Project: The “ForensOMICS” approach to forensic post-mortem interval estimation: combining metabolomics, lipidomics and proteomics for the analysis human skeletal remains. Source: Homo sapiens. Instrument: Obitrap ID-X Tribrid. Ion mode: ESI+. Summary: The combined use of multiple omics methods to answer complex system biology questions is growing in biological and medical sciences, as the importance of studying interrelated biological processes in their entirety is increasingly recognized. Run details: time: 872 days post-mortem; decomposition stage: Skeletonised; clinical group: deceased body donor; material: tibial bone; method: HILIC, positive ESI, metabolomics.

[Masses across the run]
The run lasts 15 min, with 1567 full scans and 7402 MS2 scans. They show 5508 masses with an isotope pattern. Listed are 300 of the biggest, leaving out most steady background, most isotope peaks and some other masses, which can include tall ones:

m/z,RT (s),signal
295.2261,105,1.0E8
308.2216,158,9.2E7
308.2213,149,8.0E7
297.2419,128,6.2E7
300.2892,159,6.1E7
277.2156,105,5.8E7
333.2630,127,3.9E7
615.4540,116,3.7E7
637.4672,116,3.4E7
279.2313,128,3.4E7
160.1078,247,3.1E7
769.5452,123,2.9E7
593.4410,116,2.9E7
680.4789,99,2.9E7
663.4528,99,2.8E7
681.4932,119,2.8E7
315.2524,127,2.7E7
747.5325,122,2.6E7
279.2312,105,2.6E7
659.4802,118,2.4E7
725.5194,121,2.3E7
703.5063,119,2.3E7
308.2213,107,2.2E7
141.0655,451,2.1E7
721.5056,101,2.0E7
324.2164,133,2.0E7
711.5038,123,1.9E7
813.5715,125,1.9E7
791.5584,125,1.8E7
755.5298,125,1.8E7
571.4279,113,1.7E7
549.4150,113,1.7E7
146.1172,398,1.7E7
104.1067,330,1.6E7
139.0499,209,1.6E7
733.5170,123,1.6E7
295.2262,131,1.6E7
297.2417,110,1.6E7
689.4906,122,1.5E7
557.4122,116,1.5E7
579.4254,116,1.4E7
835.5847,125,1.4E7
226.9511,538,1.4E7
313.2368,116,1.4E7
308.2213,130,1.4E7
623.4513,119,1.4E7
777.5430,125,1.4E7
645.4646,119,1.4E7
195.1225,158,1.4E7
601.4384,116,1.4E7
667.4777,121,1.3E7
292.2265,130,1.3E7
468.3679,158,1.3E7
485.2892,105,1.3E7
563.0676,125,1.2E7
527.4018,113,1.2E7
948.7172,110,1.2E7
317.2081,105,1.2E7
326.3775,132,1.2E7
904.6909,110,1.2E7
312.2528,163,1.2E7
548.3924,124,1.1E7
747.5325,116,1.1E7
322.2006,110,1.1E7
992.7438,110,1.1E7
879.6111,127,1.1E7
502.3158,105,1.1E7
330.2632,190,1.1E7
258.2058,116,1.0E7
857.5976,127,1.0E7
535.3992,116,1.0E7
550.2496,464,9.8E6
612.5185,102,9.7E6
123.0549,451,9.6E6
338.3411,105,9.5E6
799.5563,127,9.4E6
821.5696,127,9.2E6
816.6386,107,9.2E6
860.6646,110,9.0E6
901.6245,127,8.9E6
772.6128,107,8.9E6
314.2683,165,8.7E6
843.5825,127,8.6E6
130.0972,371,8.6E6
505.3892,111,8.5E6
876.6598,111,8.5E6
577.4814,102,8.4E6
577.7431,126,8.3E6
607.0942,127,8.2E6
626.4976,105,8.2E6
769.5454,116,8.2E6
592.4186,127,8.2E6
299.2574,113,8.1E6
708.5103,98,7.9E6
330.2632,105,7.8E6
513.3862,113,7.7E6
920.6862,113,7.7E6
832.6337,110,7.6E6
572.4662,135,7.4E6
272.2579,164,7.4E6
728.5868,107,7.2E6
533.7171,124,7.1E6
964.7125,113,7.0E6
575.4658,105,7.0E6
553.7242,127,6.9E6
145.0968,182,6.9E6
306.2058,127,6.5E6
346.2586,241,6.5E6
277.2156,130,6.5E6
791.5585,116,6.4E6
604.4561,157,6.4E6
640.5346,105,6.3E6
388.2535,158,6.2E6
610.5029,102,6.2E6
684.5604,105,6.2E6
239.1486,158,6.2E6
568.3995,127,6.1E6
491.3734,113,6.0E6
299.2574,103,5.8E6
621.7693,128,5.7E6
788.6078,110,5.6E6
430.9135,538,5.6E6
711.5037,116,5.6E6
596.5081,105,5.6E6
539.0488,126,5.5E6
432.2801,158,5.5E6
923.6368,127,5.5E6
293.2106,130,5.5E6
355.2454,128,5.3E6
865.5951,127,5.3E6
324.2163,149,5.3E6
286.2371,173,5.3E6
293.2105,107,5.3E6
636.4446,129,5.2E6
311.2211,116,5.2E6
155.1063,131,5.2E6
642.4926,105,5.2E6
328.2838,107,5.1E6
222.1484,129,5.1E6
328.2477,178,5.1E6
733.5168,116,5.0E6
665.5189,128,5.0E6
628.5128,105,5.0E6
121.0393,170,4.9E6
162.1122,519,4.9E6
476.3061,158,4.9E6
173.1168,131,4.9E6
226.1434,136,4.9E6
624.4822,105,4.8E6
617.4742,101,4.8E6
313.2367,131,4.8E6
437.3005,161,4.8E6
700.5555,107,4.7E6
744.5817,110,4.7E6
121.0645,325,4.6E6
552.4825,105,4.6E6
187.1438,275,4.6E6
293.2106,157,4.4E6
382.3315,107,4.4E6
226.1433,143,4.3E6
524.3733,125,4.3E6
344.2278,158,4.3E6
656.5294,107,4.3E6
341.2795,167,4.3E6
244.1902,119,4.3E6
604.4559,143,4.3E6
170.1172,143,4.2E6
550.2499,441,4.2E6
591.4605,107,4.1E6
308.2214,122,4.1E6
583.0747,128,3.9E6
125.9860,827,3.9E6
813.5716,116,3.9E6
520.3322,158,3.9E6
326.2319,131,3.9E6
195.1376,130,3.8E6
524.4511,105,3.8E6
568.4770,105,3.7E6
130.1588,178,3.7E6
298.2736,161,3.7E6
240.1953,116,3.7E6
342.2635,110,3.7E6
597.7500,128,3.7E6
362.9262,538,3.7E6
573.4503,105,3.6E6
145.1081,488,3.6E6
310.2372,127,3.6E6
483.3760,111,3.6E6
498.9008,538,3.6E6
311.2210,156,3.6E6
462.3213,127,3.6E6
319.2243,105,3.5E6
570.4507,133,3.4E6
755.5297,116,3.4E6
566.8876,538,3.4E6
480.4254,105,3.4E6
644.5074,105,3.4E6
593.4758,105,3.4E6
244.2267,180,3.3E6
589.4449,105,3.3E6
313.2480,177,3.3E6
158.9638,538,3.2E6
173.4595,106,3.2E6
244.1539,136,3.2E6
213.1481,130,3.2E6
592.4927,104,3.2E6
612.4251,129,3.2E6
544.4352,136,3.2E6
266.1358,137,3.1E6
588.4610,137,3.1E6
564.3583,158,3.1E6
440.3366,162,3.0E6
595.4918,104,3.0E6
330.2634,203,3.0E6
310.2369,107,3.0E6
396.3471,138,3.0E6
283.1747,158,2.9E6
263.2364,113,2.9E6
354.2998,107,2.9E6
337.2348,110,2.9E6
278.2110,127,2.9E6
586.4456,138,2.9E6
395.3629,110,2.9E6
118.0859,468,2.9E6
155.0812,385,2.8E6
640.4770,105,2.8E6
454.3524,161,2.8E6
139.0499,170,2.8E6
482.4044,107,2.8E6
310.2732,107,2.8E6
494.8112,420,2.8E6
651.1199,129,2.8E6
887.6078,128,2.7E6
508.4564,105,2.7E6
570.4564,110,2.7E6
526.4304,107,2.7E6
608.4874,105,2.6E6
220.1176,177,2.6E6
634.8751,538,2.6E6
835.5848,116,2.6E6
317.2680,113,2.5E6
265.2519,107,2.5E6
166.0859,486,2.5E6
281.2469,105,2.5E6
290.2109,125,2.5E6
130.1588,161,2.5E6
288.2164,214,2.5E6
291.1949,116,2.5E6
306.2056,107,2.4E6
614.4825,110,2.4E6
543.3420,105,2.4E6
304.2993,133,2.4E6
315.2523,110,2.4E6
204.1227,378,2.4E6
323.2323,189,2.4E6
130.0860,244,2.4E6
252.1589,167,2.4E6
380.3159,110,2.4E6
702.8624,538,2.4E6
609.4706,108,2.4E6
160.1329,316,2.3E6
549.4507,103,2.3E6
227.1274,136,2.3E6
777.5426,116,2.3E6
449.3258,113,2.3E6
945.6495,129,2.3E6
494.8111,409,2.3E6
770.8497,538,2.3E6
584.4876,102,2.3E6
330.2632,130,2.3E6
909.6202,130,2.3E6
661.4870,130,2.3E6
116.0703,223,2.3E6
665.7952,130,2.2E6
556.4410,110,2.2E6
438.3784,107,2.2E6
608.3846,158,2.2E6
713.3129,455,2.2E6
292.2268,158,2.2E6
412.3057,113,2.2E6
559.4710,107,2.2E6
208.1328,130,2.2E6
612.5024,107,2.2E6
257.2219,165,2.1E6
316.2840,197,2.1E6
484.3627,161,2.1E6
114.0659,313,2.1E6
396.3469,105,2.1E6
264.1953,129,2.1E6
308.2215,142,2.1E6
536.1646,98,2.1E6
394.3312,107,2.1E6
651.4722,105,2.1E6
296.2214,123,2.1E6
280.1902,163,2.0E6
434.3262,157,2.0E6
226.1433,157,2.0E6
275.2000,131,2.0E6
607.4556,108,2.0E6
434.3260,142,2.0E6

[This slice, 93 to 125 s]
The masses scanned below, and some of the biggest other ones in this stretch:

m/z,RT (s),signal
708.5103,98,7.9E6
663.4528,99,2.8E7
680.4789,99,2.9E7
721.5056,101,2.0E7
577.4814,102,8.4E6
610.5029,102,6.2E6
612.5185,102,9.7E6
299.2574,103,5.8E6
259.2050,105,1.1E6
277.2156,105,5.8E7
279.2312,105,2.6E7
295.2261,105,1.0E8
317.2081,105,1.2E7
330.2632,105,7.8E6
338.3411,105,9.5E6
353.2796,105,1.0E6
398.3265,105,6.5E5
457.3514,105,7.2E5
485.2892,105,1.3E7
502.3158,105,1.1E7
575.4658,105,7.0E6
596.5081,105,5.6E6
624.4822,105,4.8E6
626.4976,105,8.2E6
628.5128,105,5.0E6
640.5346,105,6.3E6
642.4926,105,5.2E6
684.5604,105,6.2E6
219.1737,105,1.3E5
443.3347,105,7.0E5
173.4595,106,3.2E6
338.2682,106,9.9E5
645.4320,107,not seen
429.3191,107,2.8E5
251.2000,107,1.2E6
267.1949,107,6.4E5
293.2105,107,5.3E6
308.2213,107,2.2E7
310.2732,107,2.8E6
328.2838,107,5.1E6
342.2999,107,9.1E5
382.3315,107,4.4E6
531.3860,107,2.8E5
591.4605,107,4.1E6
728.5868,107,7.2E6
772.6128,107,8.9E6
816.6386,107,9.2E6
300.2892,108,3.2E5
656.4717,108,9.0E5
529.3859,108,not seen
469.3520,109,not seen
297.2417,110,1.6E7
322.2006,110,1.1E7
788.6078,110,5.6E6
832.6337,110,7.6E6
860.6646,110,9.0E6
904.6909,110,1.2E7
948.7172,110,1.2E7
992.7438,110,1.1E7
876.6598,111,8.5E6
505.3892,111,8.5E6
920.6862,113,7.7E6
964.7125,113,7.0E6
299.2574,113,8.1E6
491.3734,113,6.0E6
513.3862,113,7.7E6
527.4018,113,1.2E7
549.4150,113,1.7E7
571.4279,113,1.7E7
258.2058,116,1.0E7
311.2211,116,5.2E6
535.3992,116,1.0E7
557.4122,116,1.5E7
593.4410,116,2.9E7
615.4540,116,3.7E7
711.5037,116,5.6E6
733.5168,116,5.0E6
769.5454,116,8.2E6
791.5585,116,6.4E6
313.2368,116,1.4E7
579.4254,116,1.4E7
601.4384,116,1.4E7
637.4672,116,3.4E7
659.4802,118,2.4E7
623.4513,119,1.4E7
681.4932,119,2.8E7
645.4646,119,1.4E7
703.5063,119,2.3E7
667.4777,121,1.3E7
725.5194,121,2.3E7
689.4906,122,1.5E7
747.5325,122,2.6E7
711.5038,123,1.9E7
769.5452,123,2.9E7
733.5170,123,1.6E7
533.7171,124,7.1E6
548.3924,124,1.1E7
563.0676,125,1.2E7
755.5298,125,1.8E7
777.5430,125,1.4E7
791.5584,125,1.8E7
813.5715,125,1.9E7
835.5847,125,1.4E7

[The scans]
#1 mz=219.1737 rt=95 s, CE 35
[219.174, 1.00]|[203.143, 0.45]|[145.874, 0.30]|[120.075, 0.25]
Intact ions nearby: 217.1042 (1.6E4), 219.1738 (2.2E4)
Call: Ion formula probably C15H23O+.

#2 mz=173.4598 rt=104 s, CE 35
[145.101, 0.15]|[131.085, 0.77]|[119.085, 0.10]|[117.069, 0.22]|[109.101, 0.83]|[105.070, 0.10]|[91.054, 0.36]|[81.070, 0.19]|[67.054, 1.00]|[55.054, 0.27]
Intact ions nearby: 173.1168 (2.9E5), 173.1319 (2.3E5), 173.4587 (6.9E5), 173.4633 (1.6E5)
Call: No formula scored well. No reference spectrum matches.

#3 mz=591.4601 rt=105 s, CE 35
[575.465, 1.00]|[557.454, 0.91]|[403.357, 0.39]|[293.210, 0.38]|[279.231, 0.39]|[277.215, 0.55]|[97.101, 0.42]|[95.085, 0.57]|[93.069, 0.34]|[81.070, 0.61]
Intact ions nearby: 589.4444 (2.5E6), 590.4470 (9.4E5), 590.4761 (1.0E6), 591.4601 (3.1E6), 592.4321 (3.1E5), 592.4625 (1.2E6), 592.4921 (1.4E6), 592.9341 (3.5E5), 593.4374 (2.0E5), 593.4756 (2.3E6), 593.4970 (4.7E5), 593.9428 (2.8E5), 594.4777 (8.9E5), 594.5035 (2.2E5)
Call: Ion formula probably C36H63O6+.
Assigned peaks: 81.070 C6H9+; 93.069 C7H9+; 95.085 C7H11+; 97.101 C7H13+; 277.215 C18H29O2+; 279.231 C18H31O2+; 293.210 C18H29O3+; 403.357 C27H47O2+

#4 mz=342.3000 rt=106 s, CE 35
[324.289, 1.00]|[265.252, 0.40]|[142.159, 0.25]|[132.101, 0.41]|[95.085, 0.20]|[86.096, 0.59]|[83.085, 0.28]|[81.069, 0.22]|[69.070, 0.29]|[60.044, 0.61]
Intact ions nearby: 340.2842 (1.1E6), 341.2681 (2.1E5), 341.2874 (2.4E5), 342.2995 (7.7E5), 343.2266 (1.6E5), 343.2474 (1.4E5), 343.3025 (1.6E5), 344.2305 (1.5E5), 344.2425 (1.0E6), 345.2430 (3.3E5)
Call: C20H40NO3+; most likely C20H39NO3 as [M+H]+. No structure assigned.
Assigned peaks: 60.044 C2H6NO+; 69.070 C5H9+; 81.069 C6H9+; 83.085 C6H11+; 86.096 C5H12N+; 95.085 C7H11+; 132.101 C6H14NO2+; 142.159 C9H20N+; 265.252 C18H33O+; 324.289 C20H38NO2+

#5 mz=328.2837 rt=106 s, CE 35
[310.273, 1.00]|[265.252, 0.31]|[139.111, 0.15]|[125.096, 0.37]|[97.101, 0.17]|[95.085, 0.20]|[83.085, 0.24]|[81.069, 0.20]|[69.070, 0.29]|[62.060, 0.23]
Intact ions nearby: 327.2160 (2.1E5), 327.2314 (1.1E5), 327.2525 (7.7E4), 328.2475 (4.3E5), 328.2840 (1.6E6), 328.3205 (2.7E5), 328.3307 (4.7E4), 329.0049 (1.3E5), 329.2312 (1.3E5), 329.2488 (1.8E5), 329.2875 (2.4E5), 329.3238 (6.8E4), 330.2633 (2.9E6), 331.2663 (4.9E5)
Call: Composition C19H38NO3+; not identified further.
Assigned peaks: 62.060 C2H8NO+; 69.070 C5H9+; 81.069 C6H9+; 83.085 C6H11+; 95.085 C7H11+; 97.101 C7H13+; 125.096 C8H13O+; 139.111 C9H15O+; 265.252 C18H33O+; 310.273 C19H36NO2+

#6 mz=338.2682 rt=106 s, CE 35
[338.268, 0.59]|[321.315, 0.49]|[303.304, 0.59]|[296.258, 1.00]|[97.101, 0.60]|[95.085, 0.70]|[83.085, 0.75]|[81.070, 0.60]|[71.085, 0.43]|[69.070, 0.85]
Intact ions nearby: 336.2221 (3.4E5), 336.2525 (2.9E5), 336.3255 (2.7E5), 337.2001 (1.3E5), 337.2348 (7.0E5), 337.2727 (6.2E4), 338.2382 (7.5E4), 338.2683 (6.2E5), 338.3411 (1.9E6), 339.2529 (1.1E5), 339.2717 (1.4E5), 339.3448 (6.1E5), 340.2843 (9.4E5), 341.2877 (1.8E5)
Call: Composition C20H36NO3+; not identified further.
Assigned peaks: 69.070 C5H9+; 71.085 C5H11+; 81.070 C6H9+; 83.085 C6H11+; 95.085 C7H11+; 97.101 C7H13+; 296.258 C18H34NO2+; 338.268 C20H36NO3+ (precursor)

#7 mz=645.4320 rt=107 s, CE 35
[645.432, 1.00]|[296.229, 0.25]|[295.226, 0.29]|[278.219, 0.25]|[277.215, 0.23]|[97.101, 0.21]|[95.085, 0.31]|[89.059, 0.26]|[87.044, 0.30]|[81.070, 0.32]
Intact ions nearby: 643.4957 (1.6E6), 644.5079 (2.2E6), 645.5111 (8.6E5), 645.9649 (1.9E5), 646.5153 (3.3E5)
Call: No formula scored well. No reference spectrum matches.

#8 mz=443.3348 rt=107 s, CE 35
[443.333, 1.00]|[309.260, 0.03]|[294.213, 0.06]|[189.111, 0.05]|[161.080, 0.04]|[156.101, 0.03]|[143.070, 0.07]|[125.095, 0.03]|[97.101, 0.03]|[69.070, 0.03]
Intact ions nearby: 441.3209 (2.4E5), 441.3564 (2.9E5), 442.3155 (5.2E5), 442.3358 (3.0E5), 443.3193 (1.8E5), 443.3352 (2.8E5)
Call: No formula scored well. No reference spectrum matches.

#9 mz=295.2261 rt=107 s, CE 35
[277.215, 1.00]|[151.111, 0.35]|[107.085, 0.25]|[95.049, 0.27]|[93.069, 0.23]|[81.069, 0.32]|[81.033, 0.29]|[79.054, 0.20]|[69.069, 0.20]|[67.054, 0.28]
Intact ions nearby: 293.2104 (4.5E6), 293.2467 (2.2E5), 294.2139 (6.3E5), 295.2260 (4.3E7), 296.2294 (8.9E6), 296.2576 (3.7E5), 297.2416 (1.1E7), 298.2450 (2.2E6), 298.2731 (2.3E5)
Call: Composition C18H31O3+; not identified further. Likely class: Fatty Acyls.
Assigned peaks: 67.054 C5H7+; 69.069 C5H9+; 79.054 C6H7+; 81.033 C5H5O+; 81.069 C6H9+; 93.069 C7H9+; 95.049 C6H7O+; 107.085 C8H11+; 151.111 C10H15O+; 277.215 C18H29O2+

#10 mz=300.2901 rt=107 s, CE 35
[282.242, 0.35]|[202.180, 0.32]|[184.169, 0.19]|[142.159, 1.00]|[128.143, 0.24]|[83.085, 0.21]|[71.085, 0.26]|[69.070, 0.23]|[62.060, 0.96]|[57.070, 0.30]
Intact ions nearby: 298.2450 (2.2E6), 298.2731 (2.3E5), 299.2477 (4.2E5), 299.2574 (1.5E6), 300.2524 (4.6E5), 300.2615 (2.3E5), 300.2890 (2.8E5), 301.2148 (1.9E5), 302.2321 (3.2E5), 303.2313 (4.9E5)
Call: C18H38NO2+; most likely C18H37NO2 as [M+H]+. No structure assigned.
Assigned peaks: 57.070 C4H9+; 62.060 C2H8NO+; 69.070 C5H9+; 71.085 C5H11+; 83.085 C6H11+; 128.143 C8H18N+; 142.159 C9H20N+; 184.169 C11H22NO+; 202.180 C11H24NO2+
Candidates for C18H37NO2 [M+H]+, with the chance of each: Palmitoylethanolamide, CCCCCCCCCCCCCCCC(=O)NCCO: 0.14; other: 0.86

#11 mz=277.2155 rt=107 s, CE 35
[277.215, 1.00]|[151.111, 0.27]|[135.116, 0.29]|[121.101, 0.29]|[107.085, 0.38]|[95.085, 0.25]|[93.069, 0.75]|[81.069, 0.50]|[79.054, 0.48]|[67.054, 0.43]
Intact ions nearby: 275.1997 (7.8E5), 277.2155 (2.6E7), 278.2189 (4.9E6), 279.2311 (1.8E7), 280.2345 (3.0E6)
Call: Elutes with scan 9, and the two masses fit one molecule, C18H30O3, as [M+H]+ there and [M+H-H2O]+ here. So this ion is probably C18H29O2+.
Assigned peaks: 67.054 C5H7+; 79.054 C6H7+; 81.069 C6H9+; 93.069 C7H9+; 95.085 C7H11+; 107.085 C8H11+; 121.101 C9H13+; 135.116 C10H15+; 151.111 C10H15O+; 277.215 C18H29O2+ (precursor)

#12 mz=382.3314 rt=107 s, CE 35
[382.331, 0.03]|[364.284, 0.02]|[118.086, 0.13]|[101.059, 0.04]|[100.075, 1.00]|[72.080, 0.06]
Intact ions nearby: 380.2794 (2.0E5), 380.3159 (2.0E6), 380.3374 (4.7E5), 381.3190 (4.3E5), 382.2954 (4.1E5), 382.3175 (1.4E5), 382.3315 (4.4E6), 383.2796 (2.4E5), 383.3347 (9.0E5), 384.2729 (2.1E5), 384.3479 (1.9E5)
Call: Tentatively the lipid FA 18:1 amide of valine (C23H43NO3, [M+H]+).
Assigned peaks: 72.080 C4H10N+; 100.075 C5H10NO+; 118.086 C5H12NO2+; 382.331 C23H44NO3+ (precursor)

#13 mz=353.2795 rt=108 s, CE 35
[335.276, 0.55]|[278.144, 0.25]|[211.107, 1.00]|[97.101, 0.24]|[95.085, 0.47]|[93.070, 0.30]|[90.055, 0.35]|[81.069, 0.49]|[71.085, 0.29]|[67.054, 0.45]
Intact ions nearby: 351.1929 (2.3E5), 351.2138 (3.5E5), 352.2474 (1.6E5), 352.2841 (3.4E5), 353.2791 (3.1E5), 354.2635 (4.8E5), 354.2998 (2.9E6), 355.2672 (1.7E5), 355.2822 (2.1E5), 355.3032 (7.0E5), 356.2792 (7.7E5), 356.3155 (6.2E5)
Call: Ion formula probably C20H37N2O3+.
Assigned peaks: 67.054 C5H7+; 71.085 C5H11+; 81.069 C6H9+; 90.055 C3H8NO2+; 93.070 C7H9+; 95.085 C7H11+; 97.101 C7H13+; 211.107 C10H15N2O3+

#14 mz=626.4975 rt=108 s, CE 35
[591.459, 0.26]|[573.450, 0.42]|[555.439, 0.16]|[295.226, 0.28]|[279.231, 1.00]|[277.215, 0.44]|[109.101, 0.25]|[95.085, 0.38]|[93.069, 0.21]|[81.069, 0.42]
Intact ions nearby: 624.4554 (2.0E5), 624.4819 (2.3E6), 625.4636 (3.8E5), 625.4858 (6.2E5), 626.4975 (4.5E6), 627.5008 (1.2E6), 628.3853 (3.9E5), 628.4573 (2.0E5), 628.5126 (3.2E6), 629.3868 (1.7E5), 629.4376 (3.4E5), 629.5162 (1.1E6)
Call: Ion formula probably C36H68NO7+.
Assigned peaks: 81.069 C6H9+; 93.069 C7H9+; 95.085 C7H11+; 109.101 C8H13+; 277.215 C18H29O2+; 279.231 C18H31O2+; 295.226 C18H31O3+; 555.439 C36H59O4+; 573.450 C36H61O5+; 591.459 C36H63O6+

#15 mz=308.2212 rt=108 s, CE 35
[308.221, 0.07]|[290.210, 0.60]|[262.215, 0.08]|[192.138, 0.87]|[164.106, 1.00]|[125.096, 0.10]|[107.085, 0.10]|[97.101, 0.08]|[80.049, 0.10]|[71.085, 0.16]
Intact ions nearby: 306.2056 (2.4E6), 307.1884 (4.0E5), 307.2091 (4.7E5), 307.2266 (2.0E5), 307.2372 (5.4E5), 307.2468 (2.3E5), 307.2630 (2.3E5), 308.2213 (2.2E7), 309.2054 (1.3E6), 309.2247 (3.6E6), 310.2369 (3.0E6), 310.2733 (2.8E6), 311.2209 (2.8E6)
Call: Composition C18H30NO3+; not identified further.
Assigned peaks: 71.085 C5H11+; 80.049 C5H6N+; 97.101 C7H13+; 107.085 C8H11+; 125.096 C8H13O+; 164.106 C10H14NO+; 192.138 C12H18NO+; 262.215 C17H28NO+; 290.210 C18H28NO2+; 308.221 C18H30NO3+ (precursor)

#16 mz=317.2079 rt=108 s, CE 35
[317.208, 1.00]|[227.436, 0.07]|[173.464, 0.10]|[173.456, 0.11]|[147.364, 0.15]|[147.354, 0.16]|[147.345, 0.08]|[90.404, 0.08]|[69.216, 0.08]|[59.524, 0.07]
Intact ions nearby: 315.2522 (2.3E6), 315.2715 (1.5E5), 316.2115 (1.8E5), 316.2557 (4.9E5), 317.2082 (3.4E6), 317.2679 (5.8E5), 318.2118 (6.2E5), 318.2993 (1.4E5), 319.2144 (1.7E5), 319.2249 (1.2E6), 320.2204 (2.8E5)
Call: Elutes with scan 9, and together they fit one molecule, C18H30O3, as [M+H]+ there and [M+Na]+ here. That would make the ion C18H30NaO3+.

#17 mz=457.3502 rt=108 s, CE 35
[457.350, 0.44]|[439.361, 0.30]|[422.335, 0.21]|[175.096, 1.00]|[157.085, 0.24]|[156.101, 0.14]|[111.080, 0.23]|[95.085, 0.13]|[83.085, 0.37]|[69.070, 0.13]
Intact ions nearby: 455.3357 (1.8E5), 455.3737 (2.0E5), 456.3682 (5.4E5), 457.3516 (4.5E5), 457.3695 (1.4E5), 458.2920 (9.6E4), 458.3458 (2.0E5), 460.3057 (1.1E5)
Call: No formula scored well. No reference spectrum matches.

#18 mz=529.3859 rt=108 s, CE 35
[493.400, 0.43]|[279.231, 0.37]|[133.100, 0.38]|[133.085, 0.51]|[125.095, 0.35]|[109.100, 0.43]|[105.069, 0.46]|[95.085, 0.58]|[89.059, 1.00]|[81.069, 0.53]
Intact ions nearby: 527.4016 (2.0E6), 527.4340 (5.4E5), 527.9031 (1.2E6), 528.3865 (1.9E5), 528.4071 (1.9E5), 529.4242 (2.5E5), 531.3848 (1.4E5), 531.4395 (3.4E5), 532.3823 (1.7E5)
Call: No formula scored well. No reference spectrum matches.

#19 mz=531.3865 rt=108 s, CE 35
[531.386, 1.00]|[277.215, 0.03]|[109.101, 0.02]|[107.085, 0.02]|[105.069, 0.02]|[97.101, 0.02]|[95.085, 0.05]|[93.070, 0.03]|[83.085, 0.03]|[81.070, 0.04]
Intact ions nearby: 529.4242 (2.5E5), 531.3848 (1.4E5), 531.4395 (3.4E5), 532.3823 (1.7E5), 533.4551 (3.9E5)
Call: No formula scored well. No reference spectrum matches. The spectrum may be mixed.

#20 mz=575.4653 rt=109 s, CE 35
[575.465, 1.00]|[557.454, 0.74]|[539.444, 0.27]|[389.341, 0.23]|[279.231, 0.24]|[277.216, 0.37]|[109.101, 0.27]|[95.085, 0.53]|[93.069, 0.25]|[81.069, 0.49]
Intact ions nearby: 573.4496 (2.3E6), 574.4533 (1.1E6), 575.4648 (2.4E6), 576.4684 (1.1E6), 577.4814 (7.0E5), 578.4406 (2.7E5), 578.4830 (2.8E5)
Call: Ion formula probably C36H63O5+.
Assigned peaks: 81.069 C6H9+; 93.069 C7H9+; 95.085 C7H11+; 109.101 C8H13+; 277.216 C18H29O2+; 279.231 C18H31O2+; 389.341 C26H45O2+; 539.444 C36H59O3+; 557.454 C36H61O4+; 575.465 C36H63O5+ (precursor)

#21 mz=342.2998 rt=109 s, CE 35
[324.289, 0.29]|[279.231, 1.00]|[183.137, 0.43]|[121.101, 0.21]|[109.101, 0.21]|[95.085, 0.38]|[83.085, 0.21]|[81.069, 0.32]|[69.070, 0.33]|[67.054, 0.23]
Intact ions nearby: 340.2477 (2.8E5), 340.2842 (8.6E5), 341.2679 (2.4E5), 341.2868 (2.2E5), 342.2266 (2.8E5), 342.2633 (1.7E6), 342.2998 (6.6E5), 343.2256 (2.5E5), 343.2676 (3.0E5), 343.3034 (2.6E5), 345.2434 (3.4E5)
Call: Composition C20H40NO3+; not identified further.
Assigned peaks: 67.054 C5H7+; 69.070 C5H9+; 81.069 C6H9+; 83.085 C6H11+; 95.085 C7H11+; 109.101 C8H13+; 121.101 C9H13+; 183.137 C11H19O2+; 279.231 C18H31O2+; 324.289 C20H38NO2+

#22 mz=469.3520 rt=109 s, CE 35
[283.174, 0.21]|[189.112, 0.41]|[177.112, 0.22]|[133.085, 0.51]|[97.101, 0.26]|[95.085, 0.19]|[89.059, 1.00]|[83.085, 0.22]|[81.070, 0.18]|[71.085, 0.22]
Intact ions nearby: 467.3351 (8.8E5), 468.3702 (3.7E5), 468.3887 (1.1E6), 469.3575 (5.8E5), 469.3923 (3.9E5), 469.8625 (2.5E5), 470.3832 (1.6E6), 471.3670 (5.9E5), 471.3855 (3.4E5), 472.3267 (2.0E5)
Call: Ion formula probably C27H49O6+. This spectrum alone may not be enough to confirm it.
Assigned peaks: 71.085 C5H11+; 81.070 C6H9+; 83.085 C6H11+; 95.085 C7H11+; 97.101 C7H13+; 189.112 C9H17O4+

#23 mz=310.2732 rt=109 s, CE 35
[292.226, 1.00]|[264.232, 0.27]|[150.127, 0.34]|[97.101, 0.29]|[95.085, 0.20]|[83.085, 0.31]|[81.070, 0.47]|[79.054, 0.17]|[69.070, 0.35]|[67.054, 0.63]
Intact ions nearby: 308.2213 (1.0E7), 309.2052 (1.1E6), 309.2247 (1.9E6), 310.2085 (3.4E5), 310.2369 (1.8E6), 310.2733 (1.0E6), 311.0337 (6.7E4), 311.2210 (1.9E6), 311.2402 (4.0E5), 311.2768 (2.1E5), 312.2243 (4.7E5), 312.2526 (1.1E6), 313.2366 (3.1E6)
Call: Ion formula probably C19H36NO2+. The spectrum may be mixed.
Assigned peaks: 67.054 C5H7+; 69.070 C5H9+; 79.054 C6H7+; 81.070 C6H9+; 83.085 C6H11+; 95.085 C7H11+; 97.101 C7H13+; 150.127 C10H16N+; 264.232 C17H30NO+

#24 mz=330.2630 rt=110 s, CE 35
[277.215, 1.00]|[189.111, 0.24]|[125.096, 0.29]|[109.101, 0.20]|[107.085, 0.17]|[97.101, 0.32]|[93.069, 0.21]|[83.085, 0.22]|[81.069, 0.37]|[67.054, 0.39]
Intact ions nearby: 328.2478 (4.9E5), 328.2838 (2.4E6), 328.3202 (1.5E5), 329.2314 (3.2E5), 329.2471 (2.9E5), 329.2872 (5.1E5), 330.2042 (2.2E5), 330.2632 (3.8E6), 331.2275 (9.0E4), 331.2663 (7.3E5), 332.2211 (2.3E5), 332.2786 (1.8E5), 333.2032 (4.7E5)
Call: C18H36NO4+; most likely C18H32O4 as [M+NH4]+. No structure assigned.
Assigned peaks: 67.054 C5H7+; 81.069 C6H9+; 83.085 C6H11+; 93.069 C7H9+; 97.101 C7H13+; 107.085 C8H11+; 109.101 C8H13+; 125.096 C8H13O+; 189.111 C9H17O4+; 277.215 C18H29O2+

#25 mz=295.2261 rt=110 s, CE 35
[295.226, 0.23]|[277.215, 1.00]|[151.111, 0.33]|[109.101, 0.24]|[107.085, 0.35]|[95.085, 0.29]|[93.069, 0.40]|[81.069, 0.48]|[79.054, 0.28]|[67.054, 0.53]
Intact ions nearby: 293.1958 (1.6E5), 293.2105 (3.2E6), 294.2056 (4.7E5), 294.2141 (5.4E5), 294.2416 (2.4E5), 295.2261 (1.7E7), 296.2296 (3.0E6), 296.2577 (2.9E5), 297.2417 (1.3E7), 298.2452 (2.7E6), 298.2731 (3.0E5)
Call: Comes out with scan 24, and together they fit one molecule, C18H32O4, as [M+NH4]+ there and [M+H-H2O]+ here. So this ion is probably C18H31O3+.
Assigned peaks: 67.054 C5H7+; 79.054 C6H7+; 81.069 C6H9+; 93.069 C7H9+; 95.085 C7H11+; 107.085 C8H11+; 109.101 C8H13+; 151.111 C10H15O+; 277.215 C18H29O2+; 295.226 C18H31O3+ (precursor)

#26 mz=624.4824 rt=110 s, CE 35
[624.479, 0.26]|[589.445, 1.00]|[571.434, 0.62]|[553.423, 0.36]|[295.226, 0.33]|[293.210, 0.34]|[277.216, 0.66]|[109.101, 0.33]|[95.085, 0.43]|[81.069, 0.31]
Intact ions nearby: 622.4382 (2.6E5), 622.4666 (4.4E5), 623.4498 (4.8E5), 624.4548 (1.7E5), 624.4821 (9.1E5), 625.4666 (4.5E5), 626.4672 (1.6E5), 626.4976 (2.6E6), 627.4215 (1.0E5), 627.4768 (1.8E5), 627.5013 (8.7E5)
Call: C36H66NO7+; most likely C36H62O7 as [M+NH4]+. No structure assigned.
Assigned peaks: 81.069 C6H9+; 95.085 C7H11+; 109.101 C8H13+; 277.216 C18H29O2+; 293.210 C18H29O3+; 295.226 C18H31O3+; 553.423 C36H57O4+; 571.434 C36H59O5+; 589.445 C36H61O6+; 624.479 C36H66NO7+ (precursor)

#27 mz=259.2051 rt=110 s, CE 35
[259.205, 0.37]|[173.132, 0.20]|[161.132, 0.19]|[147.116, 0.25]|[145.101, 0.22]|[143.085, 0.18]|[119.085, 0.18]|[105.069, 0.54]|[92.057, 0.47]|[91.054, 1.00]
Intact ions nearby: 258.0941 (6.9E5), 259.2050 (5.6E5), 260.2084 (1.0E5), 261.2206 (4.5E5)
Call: Comes out with scan 9, and the two masses fit one molecule, C18H30O3, as [M+H]+ there and [M+H-2H2O]+ here. The ion is then C18H27O+.
Assigned peaks: 91.054 C7H7+; 105.069 C8H9+; 119.085 C9H11+; 143.085 C11H11+; 145.101 C11H13+; 147.116 C11H15+; 161.132 C12H17+; 173.132 C13H17+; 259.205 C18H27O+ (precursor)

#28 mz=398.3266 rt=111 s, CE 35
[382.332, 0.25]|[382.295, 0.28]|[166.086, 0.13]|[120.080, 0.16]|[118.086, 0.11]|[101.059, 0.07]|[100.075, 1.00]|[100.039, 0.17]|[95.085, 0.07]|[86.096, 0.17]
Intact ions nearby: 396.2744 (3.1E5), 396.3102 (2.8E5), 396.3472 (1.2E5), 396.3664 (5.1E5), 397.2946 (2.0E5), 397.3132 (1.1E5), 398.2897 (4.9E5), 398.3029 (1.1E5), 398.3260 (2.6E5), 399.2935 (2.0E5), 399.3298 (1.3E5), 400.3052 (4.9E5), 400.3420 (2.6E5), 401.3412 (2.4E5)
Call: Ion formula probably C23H44NO4+. The spectrum may be mixed.
Assigned peaks: 86.096 C5H12N+; 95.085 C7H11+; 100.039 C4H6NO2+; 100.075 C5H10NO+; 101.059 C5H9O2+; 118.086 C5H12NO2+; 120.080 C8H10N+; 166.086 C9H12NO2+

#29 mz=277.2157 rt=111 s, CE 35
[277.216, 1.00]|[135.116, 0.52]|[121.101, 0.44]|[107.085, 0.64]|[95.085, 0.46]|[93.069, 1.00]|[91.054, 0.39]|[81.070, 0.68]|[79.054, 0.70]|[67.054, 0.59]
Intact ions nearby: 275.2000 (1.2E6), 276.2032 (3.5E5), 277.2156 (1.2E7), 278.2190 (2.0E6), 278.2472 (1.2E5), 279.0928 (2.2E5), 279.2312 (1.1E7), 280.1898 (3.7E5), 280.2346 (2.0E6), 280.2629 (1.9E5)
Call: Elutes with scan 24, and the two masses fit one molecule, C18H32O4, as [M+NH4]+ there and [M+H-2H2O]+ here. That would make the ion C18H29O2+.
Assigned peaks: 67.054 C5H7+; 79.054 C6H7+; 81.070 C6H9+; 91.054 C7H7+; 93.069 C7H9+; 95.085 C7H11+; 107.085 C8H11+; 121.101 C9H13+; 135.116 C10H15+; 277.216 C18H29O2+ (precursor)

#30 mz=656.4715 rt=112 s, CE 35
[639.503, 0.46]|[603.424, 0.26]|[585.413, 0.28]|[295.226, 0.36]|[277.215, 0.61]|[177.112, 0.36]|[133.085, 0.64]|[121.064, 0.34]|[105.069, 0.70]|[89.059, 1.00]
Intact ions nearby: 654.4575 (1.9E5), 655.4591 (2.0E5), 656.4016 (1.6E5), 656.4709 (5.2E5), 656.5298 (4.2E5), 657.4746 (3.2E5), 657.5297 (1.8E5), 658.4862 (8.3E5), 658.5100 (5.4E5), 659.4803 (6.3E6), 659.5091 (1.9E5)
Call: Formula candidates: C36H66NO9+ 0.82. The first would be C36H62O9 as [M+NH4]+. If C36H66NO9+: assigned ions: 603.424 C36H59O7+, 585.413 C36H57O6+, 295.226 C18H31O3+, 277.215 C18H29O2+, 121.064 C8H9O+, 105.069 C8H9+. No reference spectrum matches. The spectrum may be mixed.

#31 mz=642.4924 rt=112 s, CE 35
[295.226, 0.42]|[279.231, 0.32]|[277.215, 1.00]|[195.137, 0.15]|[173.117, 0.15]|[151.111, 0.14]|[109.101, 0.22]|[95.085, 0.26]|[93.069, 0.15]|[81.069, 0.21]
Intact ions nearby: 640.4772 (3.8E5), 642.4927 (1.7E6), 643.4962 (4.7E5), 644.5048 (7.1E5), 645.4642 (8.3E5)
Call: Elutes with scan 24, and together they fit one molecule, C18H32O4, as [M+NH4]+ there and [2M+NH4]+ here. That would make the ion C36H68NO8+.
Assigned peaks: 81.069 C6H9+; 93.069 C7H9+; 95.085 C7H11+; 109.101 C8H13+; 151.111 C10H15O+; 173.117 C9H17O3+; 195.137 C12H19O2+; 277.215 C18H29O2+; 279.231 C18H31O2+; 295.226 C18H31O3+

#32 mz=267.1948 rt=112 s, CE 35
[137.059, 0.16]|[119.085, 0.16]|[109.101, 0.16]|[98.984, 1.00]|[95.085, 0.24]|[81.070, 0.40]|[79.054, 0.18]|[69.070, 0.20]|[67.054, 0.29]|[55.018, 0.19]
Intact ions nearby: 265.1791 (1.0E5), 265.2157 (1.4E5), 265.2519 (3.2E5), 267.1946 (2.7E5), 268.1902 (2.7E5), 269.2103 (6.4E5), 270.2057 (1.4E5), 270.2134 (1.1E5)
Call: Composition C16H27O3+; not identified further.
Assigned peaks: 55.018 C3H3O+; 67.054 C5H7+; 69.070 C5H9+; 79.054 C6H7+; 81.070 C6H9+; 95.085 C7H11+; 109.101 C8H13+; 119.085 C9H11+; 137.059 C8H9O2+

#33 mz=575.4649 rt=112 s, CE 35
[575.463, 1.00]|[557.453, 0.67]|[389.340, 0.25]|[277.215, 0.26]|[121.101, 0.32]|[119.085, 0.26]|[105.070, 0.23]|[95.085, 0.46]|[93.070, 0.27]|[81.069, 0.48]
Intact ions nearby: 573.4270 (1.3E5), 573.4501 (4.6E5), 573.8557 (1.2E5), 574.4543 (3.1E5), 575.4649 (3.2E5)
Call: Ion formula probably C36H63O5+.
Assigned peaks: 81.069 C6H9+; 93.070 C7H9+; 95.085 C7H11+; 105.070 C8H9+; 119.085 C9H11+; 121.101 C9H13+; 277.215 C18H29O2+; 389.340 C26H45O2+; 557.453 C36H61O4+; 575.463 C36H63O5+ (precursor)

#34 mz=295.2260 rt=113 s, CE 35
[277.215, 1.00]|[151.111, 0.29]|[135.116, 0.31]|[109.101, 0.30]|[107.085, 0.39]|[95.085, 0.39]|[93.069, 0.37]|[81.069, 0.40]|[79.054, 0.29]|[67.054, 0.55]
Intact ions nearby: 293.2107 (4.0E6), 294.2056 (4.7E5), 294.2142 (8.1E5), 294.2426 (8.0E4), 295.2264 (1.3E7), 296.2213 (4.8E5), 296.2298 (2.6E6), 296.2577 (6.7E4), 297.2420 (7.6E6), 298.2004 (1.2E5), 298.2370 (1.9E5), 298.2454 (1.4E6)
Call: Appears at about the same time as scan 24, and together they fit one molecule, C18H32O4, as [M+NH4]+ there and [M+H-H2O]+ here. So this ion is probably C18H31O3+.
Assigned peaks: 67.054 C5H7+; 79.054 C6H7+; 81.069 C6H9+; 93.069 C7H9+; 95.085 C7H11+; 107.085 C8H11+; 109.101 C8H13+; 135.116 C10H15+; 151.111 C10H15O+; 277.215 C18H29O2+

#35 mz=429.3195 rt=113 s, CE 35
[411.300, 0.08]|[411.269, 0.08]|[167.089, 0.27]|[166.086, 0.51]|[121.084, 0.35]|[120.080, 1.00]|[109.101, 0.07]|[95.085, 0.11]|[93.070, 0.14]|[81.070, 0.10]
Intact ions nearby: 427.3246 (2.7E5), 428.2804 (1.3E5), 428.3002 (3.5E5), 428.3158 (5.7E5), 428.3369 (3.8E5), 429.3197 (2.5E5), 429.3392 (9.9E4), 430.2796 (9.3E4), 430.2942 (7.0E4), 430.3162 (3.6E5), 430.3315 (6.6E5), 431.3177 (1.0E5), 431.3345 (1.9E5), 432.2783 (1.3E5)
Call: No formula scored well. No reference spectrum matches.

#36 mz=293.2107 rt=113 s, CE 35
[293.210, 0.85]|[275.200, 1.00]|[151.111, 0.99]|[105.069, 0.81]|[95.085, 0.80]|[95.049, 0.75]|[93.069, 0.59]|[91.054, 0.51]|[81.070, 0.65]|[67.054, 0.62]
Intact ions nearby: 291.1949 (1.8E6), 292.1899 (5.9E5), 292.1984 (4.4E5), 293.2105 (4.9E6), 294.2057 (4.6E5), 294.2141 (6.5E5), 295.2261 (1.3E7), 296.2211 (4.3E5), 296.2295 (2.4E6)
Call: Appears at about the same time as scan 3, which has this ion among its fragments, so it may be a piece broken off in the ion source. Going by this scan only: Composition C18H29O3+; not identified further. Likely class: Fatty Acyls.
Assigned peaks: 67.054 C5H7+; 81.070 C6H9+; 91.054 C7H7+; 93.069 C7H9+; 95.049 C6H7O+; 95.085 C7H11+; 105.069 C8H9+; 151.111 C10H15O+; 275.200 C18H27O2+; 293.210 C18H29O3+ (precursor)

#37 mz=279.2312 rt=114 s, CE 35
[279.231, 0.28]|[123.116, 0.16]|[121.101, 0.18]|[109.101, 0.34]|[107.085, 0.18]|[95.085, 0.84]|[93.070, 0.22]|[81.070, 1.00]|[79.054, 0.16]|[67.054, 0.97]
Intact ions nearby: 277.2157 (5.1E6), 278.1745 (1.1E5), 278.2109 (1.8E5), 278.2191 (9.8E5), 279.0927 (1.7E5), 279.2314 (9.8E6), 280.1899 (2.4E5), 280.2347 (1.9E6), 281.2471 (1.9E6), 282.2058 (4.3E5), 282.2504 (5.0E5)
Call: Composition C18H31O2+; not identified further. Likely class: Fatty Acyls.
Assigned peaks: 67.054 C5H7+; 79.054 C6H7+; 81.070 C6H9+; 93.070 C7H9+; 95.085 C7H11+; 107.085 C8H11+; 109.101 C8H13+; 121.101 C9H13+; 123.116 C9H15+; 279.231 C18H31O2+ (precursor)

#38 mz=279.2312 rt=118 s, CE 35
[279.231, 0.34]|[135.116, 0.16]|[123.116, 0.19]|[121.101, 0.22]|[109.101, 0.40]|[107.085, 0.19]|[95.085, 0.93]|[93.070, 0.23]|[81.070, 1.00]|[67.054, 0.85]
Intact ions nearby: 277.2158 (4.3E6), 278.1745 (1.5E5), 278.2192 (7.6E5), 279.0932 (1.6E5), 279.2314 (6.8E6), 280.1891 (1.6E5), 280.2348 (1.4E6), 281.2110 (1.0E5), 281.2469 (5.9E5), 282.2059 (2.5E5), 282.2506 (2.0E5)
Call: Composition C18H31O2+; not identified further. Likely class: Fatty Acyls.
Assigned peaks: 67.054 C5H7+; 81.070 C6H9+; 93.070 C7H9+; 95.085 C7H11+; 107.085 C8H11+; 109.101 C8H13+; 121.101 C9H13+; 123.116 C9H15+; 135.116 C10H15+; 279.231 C18H31O2+ (precursor)

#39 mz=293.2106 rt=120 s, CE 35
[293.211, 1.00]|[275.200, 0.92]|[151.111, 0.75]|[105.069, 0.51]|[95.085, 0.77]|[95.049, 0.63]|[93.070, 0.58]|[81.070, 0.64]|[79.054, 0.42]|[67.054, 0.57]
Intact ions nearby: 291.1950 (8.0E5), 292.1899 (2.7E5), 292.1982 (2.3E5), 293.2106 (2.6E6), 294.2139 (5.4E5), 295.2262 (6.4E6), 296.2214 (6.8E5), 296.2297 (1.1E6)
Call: This mass peaks at the same time as that of scan 3, whose fragments include this mass, so it may be a piece formed before the scan. Without that clue: Composition C18H29O3+; not identified further. Likely class: Fatty Acyls.
Assigned peaks: 67.054 C5H7+; 79.054 C6H7+; 81.070 C6H9+; 93.070 C7H9+; 95.049 C6H7O+; 95.085 C7H11+; 105.069 C8H9+; 151.111 C10H15O+; 275.200 C18H27O2+; 293.211 C18H29O3+ (precursor)

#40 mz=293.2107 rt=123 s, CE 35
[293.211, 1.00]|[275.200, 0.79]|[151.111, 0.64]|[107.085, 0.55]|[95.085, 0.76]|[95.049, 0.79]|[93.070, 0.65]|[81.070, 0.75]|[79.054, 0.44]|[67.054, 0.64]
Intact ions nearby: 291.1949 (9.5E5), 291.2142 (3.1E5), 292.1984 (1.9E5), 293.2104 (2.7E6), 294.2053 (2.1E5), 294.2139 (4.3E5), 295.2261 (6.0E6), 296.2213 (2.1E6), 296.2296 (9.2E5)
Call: This mass peaks at the same time as that of scan 3, whose fragments include this mass, so it may be a piece formed before the scan. Going by this scan only: Composition C18H29O3+; not identified further. Likely class: Fatty Acyls.
Assigned peaks: 67.054 C5H7+; 79.054 C6H7+; 81.070 C6H9+; 93.070 C7H9+; 95.049 C6H7O+; 95.085 C7H11+; 107.085 C8H11+; 151.111 C10H15O+; 275.200 C18H27O2+; 293.211 C18H29O3+ (precursor)

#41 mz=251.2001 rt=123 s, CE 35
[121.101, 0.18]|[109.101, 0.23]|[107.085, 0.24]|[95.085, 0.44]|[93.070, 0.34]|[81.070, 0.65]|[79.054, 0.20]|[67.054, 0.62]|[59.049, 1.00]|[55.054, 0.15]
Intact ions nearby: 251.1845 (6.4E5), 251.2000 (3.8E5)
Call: Composition C16H27O2+; not identified further. Likely class: Fatty Acyls.
Assigned peaks: 55.054 C4H7+; 59.049 C3H7O+; 67.054 C5H7+; 79.054 C6H7+; 81.070 C6H9+; 93.070 C7H9+; 95.085 C7H11+; 107.085 C8H11+; 109.101 C8H13+; 121.101 C9H13+

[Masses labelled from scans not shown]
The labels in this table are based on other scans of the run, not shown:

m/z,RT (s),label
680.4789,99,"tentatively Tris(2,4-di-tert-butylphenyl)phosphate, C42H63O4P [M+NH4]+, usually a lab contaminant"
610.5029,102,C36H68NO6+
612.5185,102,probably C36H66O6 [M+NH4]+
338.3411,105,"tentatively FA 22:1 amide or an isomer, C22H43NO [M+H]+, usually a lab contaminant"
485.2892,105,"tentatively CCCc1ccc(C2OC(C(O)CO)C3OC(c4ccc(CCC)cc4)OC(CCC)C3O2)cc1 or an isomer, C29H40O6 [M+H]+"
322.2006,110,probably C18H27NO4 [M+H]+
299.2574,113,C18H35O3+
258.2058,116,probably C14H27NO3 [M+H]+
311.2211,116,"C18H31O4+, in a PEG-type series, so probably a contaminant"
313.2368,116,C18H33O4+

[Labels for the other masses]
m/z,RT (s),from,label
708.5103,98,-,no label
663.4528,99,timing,"probably [M+H]+ of the molecule that gives 680.4789 (tentatively Tris(2,4-di-tert-butylphenyl)phosphate), usually a lab contaminant"
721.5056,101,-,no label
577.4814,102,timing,probably [M+H-H2O]+ of the molecule that gives 612.5185 (C36H66O6)
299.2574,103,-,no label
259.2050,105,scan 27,C18H27O+
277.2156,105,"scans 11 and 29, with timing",probably [M+H-2H2O]+ of the molecule that gives 330.2632 (C18H32O4)
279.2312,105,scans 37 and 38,C18H31O2+
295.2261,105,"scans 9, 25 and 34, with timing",probably [M+H-H2O]+ of the molecule that gives 330.2632 (C18H32O4)
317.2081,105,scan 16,probably C18H30NaO3+
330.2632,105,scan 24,probably C18H32O4 [M+NH4]+
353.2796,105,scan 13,tentatively C20H37N2O3+
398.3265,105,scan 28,"tentatively C23H44NO4+ (the spectrum may be mixed), in a PEG-type series, so probably a contaminant"
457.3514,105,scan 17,no label
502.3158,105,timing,probably [M+NH4]+ of the molecule that gives 485.2892 (C29H40O6)
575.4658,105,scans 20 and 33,tentatively C36H63O5+
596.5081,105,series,"probably a PEG-type polymer or detergent, one of a series 44.026 Da apart in neutral mass"
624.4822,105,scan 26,probably C36H62O7 [M+NH4]+
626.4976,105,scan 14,tentatively C36H68NO7+
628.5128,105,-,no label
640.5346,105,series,"probably a PEG-type polymer or detergent, one of a series 44.026 Da apart in neutral mass"
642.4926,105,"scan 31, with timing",probably [2M+NH4]+ of the molecule that gives 330.2632 (C18H32O4)
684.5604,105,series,"probably a PEG-type polymer or detergent, one of a series 44.026 Da apart in neutral mass"
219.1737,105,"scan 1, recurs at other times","tentatively C15H23O+ (perhaps background, or a peak's tail)"
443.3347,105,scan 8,no label
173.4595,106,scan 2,no label
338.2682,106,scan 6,"C20H36NO3+, in a PEG-type series, so probably a contaminant"
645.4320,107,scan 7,no label
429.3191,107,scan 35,no label
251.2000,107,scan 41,C16H27O2+
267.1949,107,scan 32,"C16H27O3+, in a PEG-type series, so probably a contaminant"
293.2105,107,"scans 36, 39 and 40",C18H29O3+
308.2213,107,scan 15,C18H30NO3+
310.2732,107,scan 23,"tentatively C19H36NO2+ (the spectrum may be mixed), in a PEG-type series, so probably a contaminant"
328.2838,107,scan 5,C19H38NO3+
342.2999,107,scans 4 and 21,probably C20H39NO3 [M+H]+
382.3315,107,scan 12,"tentatively FA 18:1 amide of valine, C23H43NO3 [M+H]+"
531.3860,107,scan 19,no label
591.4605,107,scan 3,tentatively C36H63O6+
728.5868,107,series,"probably a PEG-type polymer or detergent, one of a series 44.026 Da apart in neutral mass"
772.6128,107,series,"probably a PEG-type polymer or detergent, one of a series 44.026 Da apart in neutral mass"
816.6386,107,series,"probably a PEG-type polymer or detergent, one of a series 44.026 Da apart in neutral mass"
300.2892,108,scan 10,probably C18H37NO2 [M+H]+
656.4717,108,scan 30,no label
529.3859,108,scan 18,no label
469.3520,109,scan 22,"tentatively C27H49O6+ (not in the survey scan, so doubtful)"
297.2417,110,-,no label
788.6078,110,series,"probably a PEG-type polymer or detergent, one of a series 44.026 Da apart in neutral mass"
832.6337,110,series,"probably a PEG-type polymer or detergent, one of a series 44.026 Da apart in neutral mass"
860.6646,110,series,"probably a PEG-type polymer or detergent, one of a series 44.026 Da apart in neutral mass"
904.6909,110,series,"probably a PEG-type polymer or detergent, one of a series 44.026 Da apart in neutral mass"
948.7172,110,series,"probably a PEG-type polymer or detergent, one of a series 44.026 Da apart in neutral mass"
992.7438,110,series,"probably a PEG-type polymer or detergent, one of a series 44.026 Da apart in neutral mass"
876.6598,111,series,"probably a PEG-type polymer or detergent, one of a series 44.026 Da apart in neutral mass"
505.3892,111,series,"probably a PEG-type polymer or detergent, one of a series 44.026 Da apart in neutral mass"
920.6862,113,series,"probably a PEG-type polymer or detergent, one of a series 44.026 Da apart in neutral mass"
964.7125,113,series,"probably a PEG-type polymer or detergent, one of a series 44.026 Da apart in neutral mass"
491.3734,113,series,"probably a PEG-type polymer or detergent, one of a series 44.026 Da apart in neutral mass"
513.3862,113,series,"probably a PEG-type polymer or detergent, one of a series 44.026 Da apart in neutral mass"
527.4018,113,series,"probably a PEG-type polymer or detergent, one of a series 44.026 Da apart in neutral mass"
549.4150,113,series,"probably a PEG-type polymer or detergent, one of a series 44.026 Da apart in neutral mass"
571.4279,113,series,"probably a PEG-type polymer or detergent, one of a series 44.026 Da apart in neutral mass"
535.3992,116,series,"probably a PEG-type polymer or detergent, one of a series 44.026 Da apart in neutral mass"
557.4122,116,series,"probably a PEG-type polymer or detergent, one of a series 44.026 Da apart in neutral mass"
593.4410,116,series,"probably a PEG-type polymer or detergent, one of a series 44.026 Da apart in neutral mass"
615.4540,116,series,"probably a PEG-type polymer or detergent, one of a series 44.026 Da apart in neutral mass"
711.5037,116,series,"probably a PEG-type polymer or detergent, one of a series 44.026 Da apart in neutral mass"
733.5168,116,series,"probably a PEG-type polymer or detergent, one of a series 44.026 Da apart in neutral mass"
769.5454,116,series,"probably a PEG-type polymer or detergent, one of a series 44.026 Da apart in neutral mass"
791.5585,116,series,"probably a PEG-type polymer or detergent, one of a series 44.026 Da apart in neutral mass"
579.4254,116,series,"probably a PEG-type polymer or detergent, one of a series 44.026 Da apart in neutral mass"
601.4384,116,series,"probably a PEG-type polymer or detergent, one of a series 44.026 Da apart in neutral mass"
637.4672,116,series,"probably a PEG-type polymer or detergent, one of a series 44.026 Da apart in neutral mass"
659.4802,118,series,"probably a PEG-type polymer or detergent, one of a series 44.026 Da apart in neutral mass"
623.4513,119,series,"probably a PEG-type polymer or detergent, one of a series 44.026 Da apart in neutral mass"
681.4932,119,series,"probably a PEG-type polymer or detergent, one of a series 44.026 Da apart in neutral mass"
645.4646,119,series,"probably a PEG-type polymer or detergent, one of a series 44.026 Da apart in neutral mass"
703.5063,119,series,"probably a PEG-type polymer or detergent, one of a series 44.026 Da apart in neutral mass"
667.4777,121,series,"probably a PEG-type polymer or detergent, one of a series 44.026 Da apart in neutral mass"
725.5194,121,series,"probably a PEG-type polymer or detergent, one of a series 44.026 Da apart in neutral mass"
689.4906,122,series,"probably a PEG-type polymer or detergent, one of a series 44.026 Da apart in neutral mass"
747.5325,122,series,"probably a PEG-type polymer or detergent, one of a series 44.026 Da apart in neutral mass"
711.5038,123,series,"probably a PEG-type polymer or detergent, one of a series 44.026 Da apart in neutral mass"
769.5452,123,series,"probably a PEG-type polymer or detergent, one of a series 44.026 Da apart in neutral mass"
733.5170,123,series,"probably a PEG-type polymer or detergent, one of a series 44.026 Da apart in neutral mass"
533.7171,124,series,"probably a PEG-type polymer or detergent, one of a series 44.026 Da apart in neutral mass"
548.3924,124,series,"probably a PEG-type polymer or detergent, one of a series 44.026 Da apart in neutral mass"
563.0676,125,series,"probably a PEG-type polymer or detergent, one of a series 44.026 Da apart in neutral mass"
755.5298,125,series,"probably a PEG-type polymer or detergent, one of a series 44.026 Da apart in neutral mass"
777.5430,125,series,"probably a PEG-type polymer or detergent, one of a series 44.026 Da apart in neutral mass"
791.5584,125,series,"probably a PEG-type polymer or detergent, one of a series 44.026 Da apart in neutral mass"
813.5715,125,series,"probably a PEG-type polymer or detergent, one of a series 44.026 Da apart in neutral mass"
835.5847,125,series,"probably a PEG-type polymer or detergent, one of a series 44.026 Da apart in neutral mass"

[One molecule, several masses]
- At 99 s, 2 masses probably come from one molecule, tentatively Tris(2,4-di-tert-butylphenyl)phosphate (C42H63O4P), usually a lab contaminant: 680.4789 [M+NH4]+ and 663.4528 [M+H]+.
- At 102 s, 2 masses probably come from one molecule, C36H66O6: 612.5185 [M+NH4]+ and 577.4814 [M+H-H2O]+.
- At 105 s, 2 masses probably come from one molecule, tentatively CCCc1ccc(C2OC(C(O)CO)C3OC(c4ccc(CCC)cc4)OC(CCC)C3O2)cc1 or an isomer (C29H40O6): 485.2892 [M+H]+ and 502.3158 [M+NH4]+.
- At 105 s, 4 masses probably come from one molecule, C18H32O4: 330.2632 [M+NH4]+, 295.2261 [M+H-H2O]+, 277.2156 [M+H-2H2O]+ and 642.4926 [2M+NH4]+.